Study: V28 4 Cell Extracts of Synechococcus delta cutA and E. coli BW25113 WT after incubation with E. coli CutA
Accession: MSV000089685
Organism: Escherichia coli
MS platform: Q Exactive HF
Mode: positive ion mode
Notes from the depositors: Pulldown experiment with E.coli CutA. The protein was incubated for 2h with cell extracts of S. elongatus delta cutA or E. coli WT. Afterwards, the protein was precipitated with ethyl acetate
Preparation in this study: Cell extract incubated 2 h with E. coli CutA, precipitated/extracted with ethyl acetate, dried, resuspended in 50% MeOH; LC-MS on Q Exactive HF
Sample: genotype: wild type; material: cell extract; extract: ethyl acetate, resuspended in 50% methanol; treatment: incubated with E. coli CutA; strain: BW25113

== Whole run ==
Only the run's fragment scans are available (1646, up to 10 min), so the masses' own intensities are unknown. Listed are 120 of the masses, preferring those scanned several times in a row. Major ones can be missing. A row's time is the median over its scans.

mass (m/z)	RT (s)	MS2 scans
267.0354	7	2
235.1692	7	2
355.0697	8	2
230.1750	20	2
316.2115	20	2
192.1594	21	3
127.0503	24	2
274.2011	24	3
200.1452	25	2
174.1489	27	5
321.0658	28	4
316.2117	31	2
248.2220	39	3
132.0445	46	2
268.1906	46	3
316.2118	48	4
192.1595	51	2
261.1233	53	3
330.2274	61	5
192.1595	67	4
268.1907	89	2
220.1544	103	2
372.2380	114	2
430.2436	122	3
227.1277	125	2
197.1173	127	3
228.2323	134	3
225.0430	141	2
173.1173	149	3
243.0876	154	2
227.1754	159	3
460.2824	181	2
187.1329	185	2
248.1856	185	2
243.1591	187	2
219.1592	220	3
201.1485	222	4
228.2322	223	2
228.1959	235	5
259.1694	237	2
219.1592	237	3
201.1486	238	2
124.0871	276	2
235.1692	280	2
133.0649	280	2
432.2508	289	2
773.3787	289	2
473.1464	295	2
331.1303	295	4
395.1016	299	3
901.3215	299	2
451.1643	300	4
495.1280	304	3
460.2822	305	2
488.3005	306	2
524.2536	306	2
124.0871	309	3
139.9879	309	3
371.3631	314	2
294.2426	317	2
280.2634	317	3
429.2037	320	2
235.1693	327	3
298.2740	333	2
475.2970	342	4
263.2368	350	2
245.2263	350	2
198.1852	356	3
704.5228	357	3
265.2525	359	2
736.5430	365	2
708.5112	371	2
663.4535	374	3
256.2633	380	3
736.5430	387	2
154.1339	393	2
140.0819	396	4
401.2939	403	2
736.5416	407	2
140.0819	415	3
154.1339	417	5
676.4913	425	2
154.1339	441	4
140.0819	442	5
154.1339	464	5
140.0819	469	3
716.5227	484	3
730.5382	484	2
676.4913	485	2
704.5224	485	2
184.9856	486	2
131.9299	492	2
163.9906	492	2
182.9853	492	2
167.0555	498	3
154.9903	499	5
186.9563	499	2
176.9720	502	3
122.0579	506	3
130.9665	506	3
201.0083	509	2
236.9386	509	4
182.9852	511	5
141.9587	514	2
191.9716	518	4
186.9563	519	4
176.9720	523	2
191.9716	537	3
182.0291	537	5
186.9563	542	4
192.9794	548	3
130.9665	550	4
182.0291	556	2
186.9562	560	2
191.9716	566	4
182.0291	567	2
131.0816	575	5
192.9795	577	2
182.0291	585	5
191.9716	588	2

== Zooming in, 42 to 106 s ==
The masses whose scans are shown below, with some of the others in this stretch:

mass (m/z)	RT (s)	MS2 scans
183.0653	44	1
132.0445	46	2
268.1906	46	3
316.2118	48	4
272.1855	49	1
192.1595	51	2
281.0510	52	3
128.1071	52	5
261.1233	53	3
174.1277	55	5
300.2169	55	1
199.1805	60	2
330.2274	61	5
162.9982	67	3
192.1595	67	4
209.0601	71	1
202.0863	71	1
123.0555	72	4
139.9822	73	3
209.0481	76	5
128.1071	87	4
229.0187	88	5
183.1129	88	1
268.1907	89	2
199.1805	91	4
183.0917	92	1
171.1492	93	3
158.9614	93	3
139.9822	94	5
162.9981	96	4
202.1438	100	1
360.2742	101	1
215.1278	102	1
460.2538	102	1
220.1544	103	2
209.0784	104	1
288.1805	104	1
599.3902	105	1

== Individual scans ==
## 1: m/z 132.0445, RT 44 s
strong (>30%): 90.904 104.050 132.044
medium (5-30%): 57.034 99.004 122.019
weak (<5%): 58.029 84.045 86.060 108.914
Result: Neutral losses: CO to 104.050. Low-mass fragments fit 104.050 C7H6N+, 58.029 C2H4NO+. No confident formula. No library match.

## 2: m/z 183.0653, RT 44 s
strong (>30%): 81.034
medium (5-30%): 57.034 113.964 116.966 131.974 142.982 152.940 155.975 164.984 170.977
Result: Ion formula probably C9H11O4+. Estimated probability 0.53.
Annotated peaks: 57.034 = C3H5O+; 81.034 = C5H5O+

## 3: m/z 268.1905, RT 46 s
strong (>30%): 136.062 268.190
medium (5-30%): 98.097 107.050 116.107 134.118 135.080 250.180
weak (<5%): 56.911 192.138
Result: Ion formula C15H26NO3+; adduct and structure open. This scan alone may not settle the call.

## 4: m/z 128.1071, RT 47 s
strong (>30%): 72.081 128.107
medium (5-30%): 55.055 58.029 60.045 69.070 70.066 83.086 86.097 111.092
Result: Ion formula C7H14NO+; adduct and structure open. Estimated probability 0.97.
Annotated peaks: 55.055 = C4H7+; 58.029 = C2H4NO+; 60.045 = C2H6NO+; 69.070 = C5H9+; 70.066 = C4H8N+; 72.081 = C4H10N+; 83.086 = C6H11+; 86.097 = C5H12N+; 128.107 = precursor

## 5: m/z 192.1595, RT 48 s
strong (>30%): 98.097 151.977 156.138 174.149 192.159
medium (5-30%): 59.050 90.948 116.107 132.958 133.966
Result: Likely Triisopropanolamine, CC(O)CN(CC(C)O)CC(C)O (C9H21NO3, [M+H]+). Estimated probability 0.74. Class: Organonitrogen compounds.
Candidates for C9H21NO3 [M+H]+, with the chance of each: Triisopropanolamine, CC(O)CN(CC(C)O)CC(C)O: 74%; 1-[2-hydroxypropan-2-yl(1-hydroxypropyl)amino]propan-1-ol, CCC(O)N(C(O)CC)C(C)(C)O: 5%; none of these: 21%
Annotated peaks: 59.050 = C3H7O+; 98.097 = C6H12N+; 116.107 = C6H14NO+; 156.138 = C9H18NO+; 174.149 = C9H20NO2+; 192.159 = precursor

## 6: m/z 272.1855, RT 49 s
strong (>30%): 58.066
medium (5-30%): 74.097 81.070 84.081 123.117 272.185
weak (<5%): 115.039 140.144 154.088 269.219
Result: Ion C14H26NO4+, likely [M+H]+ of C14H25NO4; structure open. Estimated probability 0.98. Class: Fatty Acyls.
Candidates for C14H25NO4 [M+H]+, with the chance of each: COC(=O)CCC(=O)OC1CC(C)(C)NC(C)(C)C1: 25%; CC1(C)CC(OC(=O)CCCC(=O)O)CC(C)(C)N1: 23%; CC(CC(=O)OC1CC(C)(C)NC(C)(C)C1)C(=O)O: 4%; none of these: 48%
Annotated peaks: 58.066 = C3H8N+; 74.097 = C4H12N+; 81.070 = C6H9+; 84.081 = C5H10N+; 115.039 = C5H7O3+; 123.117 = C9H15+; 140.144 = C9H18N+; 272.185 = precursor

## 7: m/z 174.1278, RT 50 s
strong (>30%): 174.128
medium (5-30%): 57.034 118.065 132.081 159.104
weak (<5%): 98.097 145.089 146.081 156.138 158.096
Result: Likely 2,2,4-Trimethyl-1,2-dihydroquinoline, CC1=CC(C)(C)Nc2ccccc21 (C12H15N, [M+H]+). Estimated probability 0.73.
Candidates for C12H15N [M+H]+, with the chance of each: 2,2,4-Trimethyl-1,2-dihydroquinoline, CC1=CC(C)(C)Nc2ccccc21: 73%; none of these: 27%
Annotated peaks: 98.097 = C6H12N+; 118.065 = C8H8N+; 132.081 = C9H10N+; 145.089 = C10H11N+•; 158.096 = C11H12N+; 159.104 = C11H13N+•; 174.128 = precursor

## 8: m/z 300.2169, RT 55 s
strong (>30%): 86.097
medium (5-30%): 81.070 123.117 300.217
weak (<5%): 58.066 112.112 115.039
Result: Ion C16H30NO4+, likely [M+H]+ of C16H29NO4; structure open. Estimated probability 0.81.
Candidates for C16H29NO4 [M+H]+, with the chance of each: CCN1C(C)(C)CC(OC(=O)CCC(=O)OC)CC1(C)C: 31%; CCN1C(C)(C)CC(OC(=O)CCCC(=O)O)CC1(C)C (in silico): 10%; none of these: 59%
Annotated peaks: 81.070 = C6H9+; 86.097 = C5H12N+; 115.039 = C5H7O3+; 123.117 = C9H15+; 300.217 = precursor

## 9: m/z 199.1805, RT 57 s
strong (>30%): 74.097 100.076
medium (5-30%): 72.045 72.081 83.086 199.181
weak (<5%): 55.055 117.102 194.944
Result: Ion C11H23N2O+, likely [M+H]+ of C11H22N2O; structure open. Estimated probability 0.95. Class: Organic carbonic acids and derivatives.
Candidates for C11H22N2O [M+H]+, with the chance of each: 3-cyclohexyl-1,1-diethylurea, CCN(CC)C(=O)NC1CCCCC1: 20%; none of these: 80%
Annotated peaks: 72.045 = C3H6NO+; 72.081 = C4H10N+; 74.097 = C4H12N+; 83.086 = C6H11+; 100.076 = C5H10NO+; 199.181 = precursor

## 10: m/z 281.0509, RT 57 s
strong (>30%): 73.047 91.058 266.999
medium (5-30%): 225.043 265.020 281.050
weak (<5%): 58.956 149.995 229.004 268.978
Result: Likely siloxane background ion. Estimated probability 0.95.

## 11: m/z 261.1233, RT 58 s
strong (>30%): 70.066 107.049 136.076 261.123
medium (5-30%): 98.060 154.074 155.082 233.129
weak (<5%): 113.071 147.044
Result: cyclo(tyrosyl-prolyl), C14H16N2O3, [M+H]+, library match (level 2). SMILES O=C1C(Cc2ccc(O)cc2)N=C(O)C2CCCN12. Compound class: Organic acids and derivatives > Carboxylic acids and derivatives.
Annotated peaks: 70.066 = C4H8N+ pyrrolinium (proline/pyrrolidine immonium); 98.060 = C5H8NO+; 107.049 = C7H7O+ hydroxybenzyl; 113.071 = C5H9N2O+; 136.076 = C8H10NO+ tyrosine immonium; 147.044 = C9H7O2+; 155.082 = C7H11N2O2+ (piece *C1N=C(O)C2CCCN2C1=O); 233.129 = C13H17N2O2+; 261.123 = precursor

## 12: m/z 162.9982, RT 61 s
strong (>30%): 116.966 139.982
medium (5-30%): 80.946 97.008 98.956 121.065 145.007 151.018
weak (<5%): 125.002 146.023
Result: Likely inorganic or metal-containing ion. This scan alone may not settle the call. Estimated probability 0.78.

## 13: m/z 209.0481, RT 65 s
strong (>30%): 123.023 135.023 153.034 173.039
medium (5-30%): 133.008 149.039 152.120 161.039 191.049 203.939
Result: Probably not a sample metabolite as such: calcium adduct ion, CaC9H13O3+. Estimated probability 0.57.

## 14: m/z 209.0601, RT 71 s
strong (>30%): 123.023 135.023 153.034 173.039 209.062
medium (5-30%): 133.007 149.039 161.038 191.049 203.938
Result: Neutral losses: 2 H2O to 173.039. Formula candidates: C14H9O2+ 0.89. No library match.

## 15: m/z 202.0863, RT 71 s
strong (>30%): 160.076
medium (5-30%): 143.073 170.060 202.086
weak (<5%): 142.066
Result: Ion formula C12H12NO2+; adduct and structure open. Estimated probability 1.00. Class: Indoles and derivatives.
Annotated peaks: 160.076 = C10H10NO+; 170.060 = C11H8NO+; 202.086 = precursor

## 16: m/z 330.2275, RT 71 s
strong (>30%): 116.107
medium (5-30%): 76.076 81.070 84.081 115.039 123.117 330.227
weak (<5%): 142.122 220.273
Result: Ion C17H32NO5+, likely [M+H]+ of C17H31NO5; structure open. Estimated probability 0.97. Class: Fatty Acyls.
Candidates for C17H31NO5 [M+H]+, with the chance of each: COCCN1C(C)(C)CC(OC(=O)CCCC(=O)O)CC1(C)C (in silico): 9%; COCCN1C(C)(C)CC(OC(=O)CCC(=O)OC)CC1(C)C (in silico): 6%; none of these: 85%
Annotated peaks: 76.076 = C3H10NO+; 81.070 = C6H9+; 84.081 = C5H10N+; 115.039 = C5H7O3+; 116.107 = C6H14NO+; 123.117 = C9H15+; 330.227 = precursor

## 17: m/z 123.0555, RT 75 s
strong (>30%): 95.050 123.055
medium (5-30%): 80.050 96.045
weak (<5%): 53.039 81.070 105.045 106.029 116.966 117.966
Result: Ion formula C6H7N2O+; adduct and structure open.

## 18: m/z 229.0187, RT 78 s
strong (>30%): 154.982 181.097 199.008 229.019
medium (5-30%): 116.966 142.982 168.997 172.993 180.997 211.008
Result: Neutral losses: H2O to 211.008, CH2O to 199.008, C2H4O2 to 168.997. No confident formula. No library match.

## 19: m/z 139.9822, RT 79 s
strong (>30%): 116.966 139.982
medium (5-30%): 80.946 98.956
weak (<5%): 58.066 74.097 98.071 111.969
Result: Likely inorganic or metal-containing ion. Estimated probability 0.80.

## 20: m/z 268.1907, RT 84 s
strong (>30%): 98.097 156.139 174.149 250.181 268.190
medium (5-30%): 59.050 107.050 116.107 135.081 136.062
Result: Ion C15H26NO3+, likely [M+H]+ of C15H25NO3; structure open. Estimated probability 0.98. Class: Phenol ethers.
Candidates for C15H25NO3 [M+H]+, with the chance of each: CC(O)CN(CC(C)O)CC(C)Oc1ccccc1 (in silico): 14%; CC(O)CN(CC(C)O)C(C)COc1ccccc1 (in silico): 5%; none of these: 81%
Annotated peaks: 59.050 = C3H7O+; 98.097 = C6H12N+; 107.050 = C7H7O+; 116.107 = C6H14NO+; 135.081 = C9H11O+; 156.139 = C9H18NO+; 174.149 = C9H20NO2+; 250.181 = C15H24NO2+; 268.190 = precursor

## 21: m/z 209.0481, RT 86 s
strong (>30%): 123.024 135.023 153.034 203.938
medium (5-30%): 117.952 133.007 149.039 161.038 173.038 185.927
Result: Probably not a sample metabolite as such: calcium adduct ion, CaC9H13O3+. Estimated probability 0.57.

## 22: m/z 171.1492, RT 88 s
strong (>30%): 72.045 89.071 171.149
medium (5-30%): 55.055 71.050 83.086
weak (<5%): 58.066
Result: Ion C9H19N2O+, likely [M+H]+ of C9H18N2O; structure open. Estimated probability 0.90.
Candidates for C9H18N2O [M+H]+, with the chance of each: 3-Cyclohexyl-1,1-dimethylurea, CN(C)C(=O)NC1CCCCC1: 28%; none of these: 72%
Annotated peaks: 55.055 = C4H7+; 71.050 = C4H7O+; 72.045 = C3H6NO+; 83.086 = C6H11+; 89.071 = C3H9N2O+; 171.149 = precursor

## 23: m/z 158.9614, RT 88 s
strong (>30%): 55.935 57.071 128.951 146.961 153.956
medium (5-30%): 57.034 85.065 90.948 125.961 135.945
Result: Likely salt cluster ion. Estimated probability 0.80.

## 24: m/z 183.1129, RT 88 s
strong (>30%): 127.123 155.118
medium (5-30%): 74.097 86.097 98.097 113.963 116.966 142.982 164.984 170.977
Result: Ion formula probably C9H15N2O2+. This spectrum alone may not be enough to confirm it. Estimated probability 0.82.
Candidates for C9H14N2O2 [M+H]+, with the chance of each: Cyclo(dehydroala-Leu), C=C1NC(=O)C(CC(C)C)NC1=O: 16%; Cyclo-(dehydroAla-Ile), C=C1NC(=O)C(C(C)CC)NC1=O: 3%; none of these: 81%
Annotated peaks: 74.097 = C4H12N+; 86.097 = C5H12N+; 98.097 = C6H12N+; 127.123 = C7H15N2+; 155.118 = C8H15N2O+

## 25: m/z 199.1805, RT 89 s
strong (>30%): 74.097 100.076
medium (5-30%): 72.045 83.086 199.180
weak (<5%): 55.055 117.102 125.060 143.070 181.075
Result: Ion C11H23N2O+, likely [M+H]+ of C11H22N2O; structure open. Estimated probability 0.95. Class: Organic carbonic acids and derivatives.
Candidates for C11H22N2O [M+H]+, with the chance of each: 3-cyclohexyl-1,1-diethylurea, CCN(CC)C(=O)NC1CCCCC1: 20%; none of these: 80%
Annotated peaks: 72.045 = C3H6NO+; 74.097 = C4H12N+; 83.086 = C6H11+; 100.076 = C5H10NO+; 199.180 = precursor

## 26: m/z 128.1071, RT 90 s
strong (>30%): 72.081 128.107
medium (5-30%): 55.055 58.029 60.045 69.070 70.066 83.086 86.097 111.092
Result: Ion formula C7H14NO+; adduct and structure open. Estimated probability 0.97.
Annotated peaks: 55.055 = C4H7+; 58.029 = C2H4NO+; 60.045 = C2H6NO+; 69.070 = C5H9+; 70.066 = C4H8N+; 72.081 = C4H10N+; 83.086 = C6H11+; 86.097 = C5H12N+; 128.107 = precursor

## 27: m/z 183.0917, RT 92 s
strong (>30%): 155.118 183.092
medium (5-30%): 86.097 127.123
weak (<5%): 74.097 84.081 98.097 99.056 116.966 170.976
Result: Low-mass fragments fit 86.097 C5H12N+, 74.097 C4H12N+. Possible markers: 86.097 (leucine or isoleucine immonium). No confident formula. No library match.

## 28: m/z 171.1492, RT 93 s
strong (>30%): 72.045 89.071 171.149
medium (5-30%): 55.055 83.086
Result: Ion C9H19N2O+, likely [M+H]+ of C9H18N2O; structure open. Estimated probability 0.91.
Candidates for C9H18N2O [M+H]+, with the chance of each: 3-Cyclohexyl-1,1-dimethylurea, CN(C)C(=O)NC1CCCCC1: 28%; none of these: 72%
Annotated peaks: 55.055 = C4H7+; 72.045 = C3H6NO+; 83.086 = C6H11+; 89.071 = C3H9N2O+; 171.149 = precursor

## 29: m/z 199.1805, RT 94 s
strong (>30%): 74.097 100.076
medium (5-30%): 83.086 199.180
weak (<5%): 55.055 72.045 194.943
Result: Ion C11H23N2O+, likely [M+H]+ of C11H22N2O; structure open. Estimated probability 0.96. Class: Organic carbonic acids and derivatives.
Candidates for C11H22N2O [M+H]+, with the chance of each: 3-cyclohexyl-1,1-diethylurea, CCN(CC)C(=O)NC1CCCCC1: 20%; none of these: 80%
Annotated peaks: 72.045 = C3H6NO+; 74.097 = C4H12N+; 83.086 = C6H11+; 100.076 = C5H10NO+; 199.180 = precursor

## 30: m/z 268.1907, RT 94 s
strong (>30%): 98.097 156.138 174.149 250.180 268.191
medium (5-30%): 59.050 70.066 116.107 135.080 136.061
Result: Ion C15H26NO3+, likely [M+H]+ of C15H25NO3; structure open. Estimated probability 0.99. Class: Phenol ethers.
Candidates for C15H25NO3 [M+H]+, with the chance of each: CC(O)CN(CC(C)O)CC(C)Oc1ccccc1 (in silico): 14%; CC(O)CN(CC(C)O)C(C)COc1ccccc1 (in silico): 5%; none of these: 81%
Annotated peaks: 59.050 = C3H7O+; 70.066 = C4H8N+; 98.097 = C6H12N+; 116.107 = C6H14NO+; 135.080 = C9H11O+; 156.138 = C9H18NO+; 174.149 = C9H20NO2+; 250.180 = C15H24NO2+; 268.191 = precursor

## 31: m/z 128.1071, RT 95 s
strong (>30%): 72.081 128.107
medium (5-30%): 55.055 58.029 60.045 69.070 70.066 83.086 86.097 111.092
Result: Ion formula C7H14NO+; adduct and structure open. Estimated probability 0.97.
Annotated peaks: 55.055 = C4H7+; 58.029 = C2H4NO+; 60.045 = C2H6NO+; 69.070 = C5H9+; 70.066 = C4H8N+; 72.081 = C4H10N+; 83.086 = C6H11+; 86.097 = C5H12N+; 128.107 = precursor

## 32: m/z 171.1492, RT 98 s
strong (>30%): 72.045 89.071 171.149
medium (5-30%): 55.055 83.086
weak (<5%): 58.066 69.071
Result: Ion C9H19N2O+, likely [M+H]+ of C9H18N2O; structure open. Estimated probability 0.90.
Candidates for C9H18N2O [M+H]+, with the chance of each: 3-Cyclohexyl-1,1-dimethylurea, CN(C)C(=O)NC1CCCCC1: 28%; none of these: 72%
Annotated peaks: 55.055 = C4H7+; 72.045 = C3H6NO+; 83.086 = C6H11+; 89.071 = C3H9N2O+; 171.149 = precursor

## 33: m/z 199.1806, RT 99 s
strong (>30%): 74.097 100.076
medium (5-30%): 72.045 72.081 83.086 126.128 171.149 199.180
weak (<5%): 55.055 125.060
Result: Ion C11H23N2O+, likely [M+H]+ of C11H22N2O; structure open. Estimated probability 0.93. Class: Organic carbonic acids and derivatives.
Candidates for C11H22N2O [M+H]+, with the chance of each: 3-cyclohexyl-1,1-diethylurea, CCN(CC)C(=O)NC1CCCCC1: 24%; none of these: 76%
Annotated peaks: 72.045 = C3H6NO+; 72.081 = C4H10N+; 74.097 = C4H12N+; 83.086 = C6H11+; 100.076 = C5H10NO+; 126.128 = C8H16N+; 171.149 = C9H19N2O+; 199.180 = precursor

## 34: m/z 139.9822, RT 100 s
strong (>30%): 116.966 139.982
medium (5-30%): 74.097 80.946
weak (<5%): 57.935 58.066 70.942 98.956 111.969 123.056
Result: Likely inorganic or metal-containing ion. Estimated probability 0.80.

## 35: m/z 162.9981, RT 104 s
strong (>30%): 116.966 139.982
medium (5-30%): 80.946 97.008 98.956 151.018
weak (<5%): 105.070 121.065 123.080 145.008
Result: Likely inorganic or metal-containing ion. Estimated probability 0.80.

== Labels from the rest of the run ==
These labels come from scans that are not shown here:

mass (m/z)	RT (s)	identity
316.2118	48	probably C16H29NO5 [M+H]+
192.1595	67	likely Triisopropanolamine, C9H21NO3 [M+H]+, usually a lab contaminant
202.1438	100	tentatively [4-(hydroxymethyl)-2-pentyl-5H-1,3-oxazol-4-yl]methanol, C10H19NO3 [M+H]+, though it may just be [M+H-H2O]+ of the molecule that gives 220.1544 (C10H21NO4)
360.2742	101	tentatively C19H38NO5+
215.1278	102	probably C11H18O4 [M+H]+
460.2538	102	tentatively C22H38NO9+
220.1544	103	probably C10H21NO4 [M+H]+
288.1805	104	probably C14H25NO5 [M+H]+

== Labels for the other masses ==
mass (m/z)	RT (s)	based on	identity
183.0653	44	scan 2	tentatively C9H11O4+
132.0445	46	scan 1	unknown
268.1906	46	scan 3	probably C15H26NO3+
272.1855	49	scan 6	probably C14H25NO4 [M+H]+
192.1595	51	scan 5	likely Triisopropanolamine, C9H21NO3 [M+H]+, usually a lab contaminant
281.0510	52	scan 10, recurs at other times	probably a siloxane background ion (perhaps background, or a peak's tail)
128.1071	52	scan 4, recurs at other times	C7H14NO+ (perhaps background, or a peak's tail)
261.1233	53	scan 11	putatively cyclo(tyrosyl-prolyl), C14H16N2O3 [M+H]+
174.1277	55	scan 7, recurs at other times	likely 2,2,4-Trimethyl-1,2-dihydroquinoline, C12H15N [M+H]+, usually a lab contaminant (perhaps background, or a peak's tail)
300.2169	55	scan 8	probably C16H29NO4 [M+H]+
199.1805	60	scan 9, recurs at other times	probably C11H22N2O [M+H]+ (perhaps background, or a peak's tail)
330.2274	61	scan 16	probably C17H31NO5 [M+H]+
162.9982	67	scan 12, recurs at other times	probably an inorganic or metal-containing ion (perhaps background, or a peak's tail)
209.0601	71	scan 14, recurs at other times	unknown (perhaps background, or a peak's tail)
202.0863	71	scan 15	C12H12NO2+
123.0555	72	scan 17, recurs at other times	probably C6H7N2O+ (perhaps background, or a peak's tail)
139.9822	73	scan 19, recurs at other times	probably an inorganic or metal-containing ion (perhaps background, or a peak's tail)
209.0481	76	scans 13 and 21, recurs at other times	probably a calcium adduct ion (perhaps background, or a peak's tail)
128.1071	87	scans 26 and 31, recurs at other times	C7H14NO+ (perhaps background, or a peak's tail)
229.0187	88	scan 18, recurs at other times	unknown (perhaps background, or a peak's tail)
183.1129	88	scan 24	tentatively C9H15N2O2+
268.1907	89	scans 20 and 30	probably C15H25NO3 [M+H]+
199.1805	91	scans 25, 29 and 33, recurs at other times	probably C11H22N2O [M+H]+ (perhaps background, or a peak's tail)
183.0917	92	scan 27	unknown
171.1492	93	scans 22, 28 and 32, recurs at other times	probably C9H18N2O [M+H]+ (perhaps background, or a peak's tail)
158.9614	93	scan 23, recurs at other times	probably a salt cluster ion (perhaps background, or a peak's tail)
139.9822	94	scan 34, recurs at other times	probably an inorganic or metal-containing ion (perhaps background, or a peak's tail)
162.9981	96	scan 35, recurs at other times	probably an inorganic or metal-containing ion (perhaps background, or a peak's tail)
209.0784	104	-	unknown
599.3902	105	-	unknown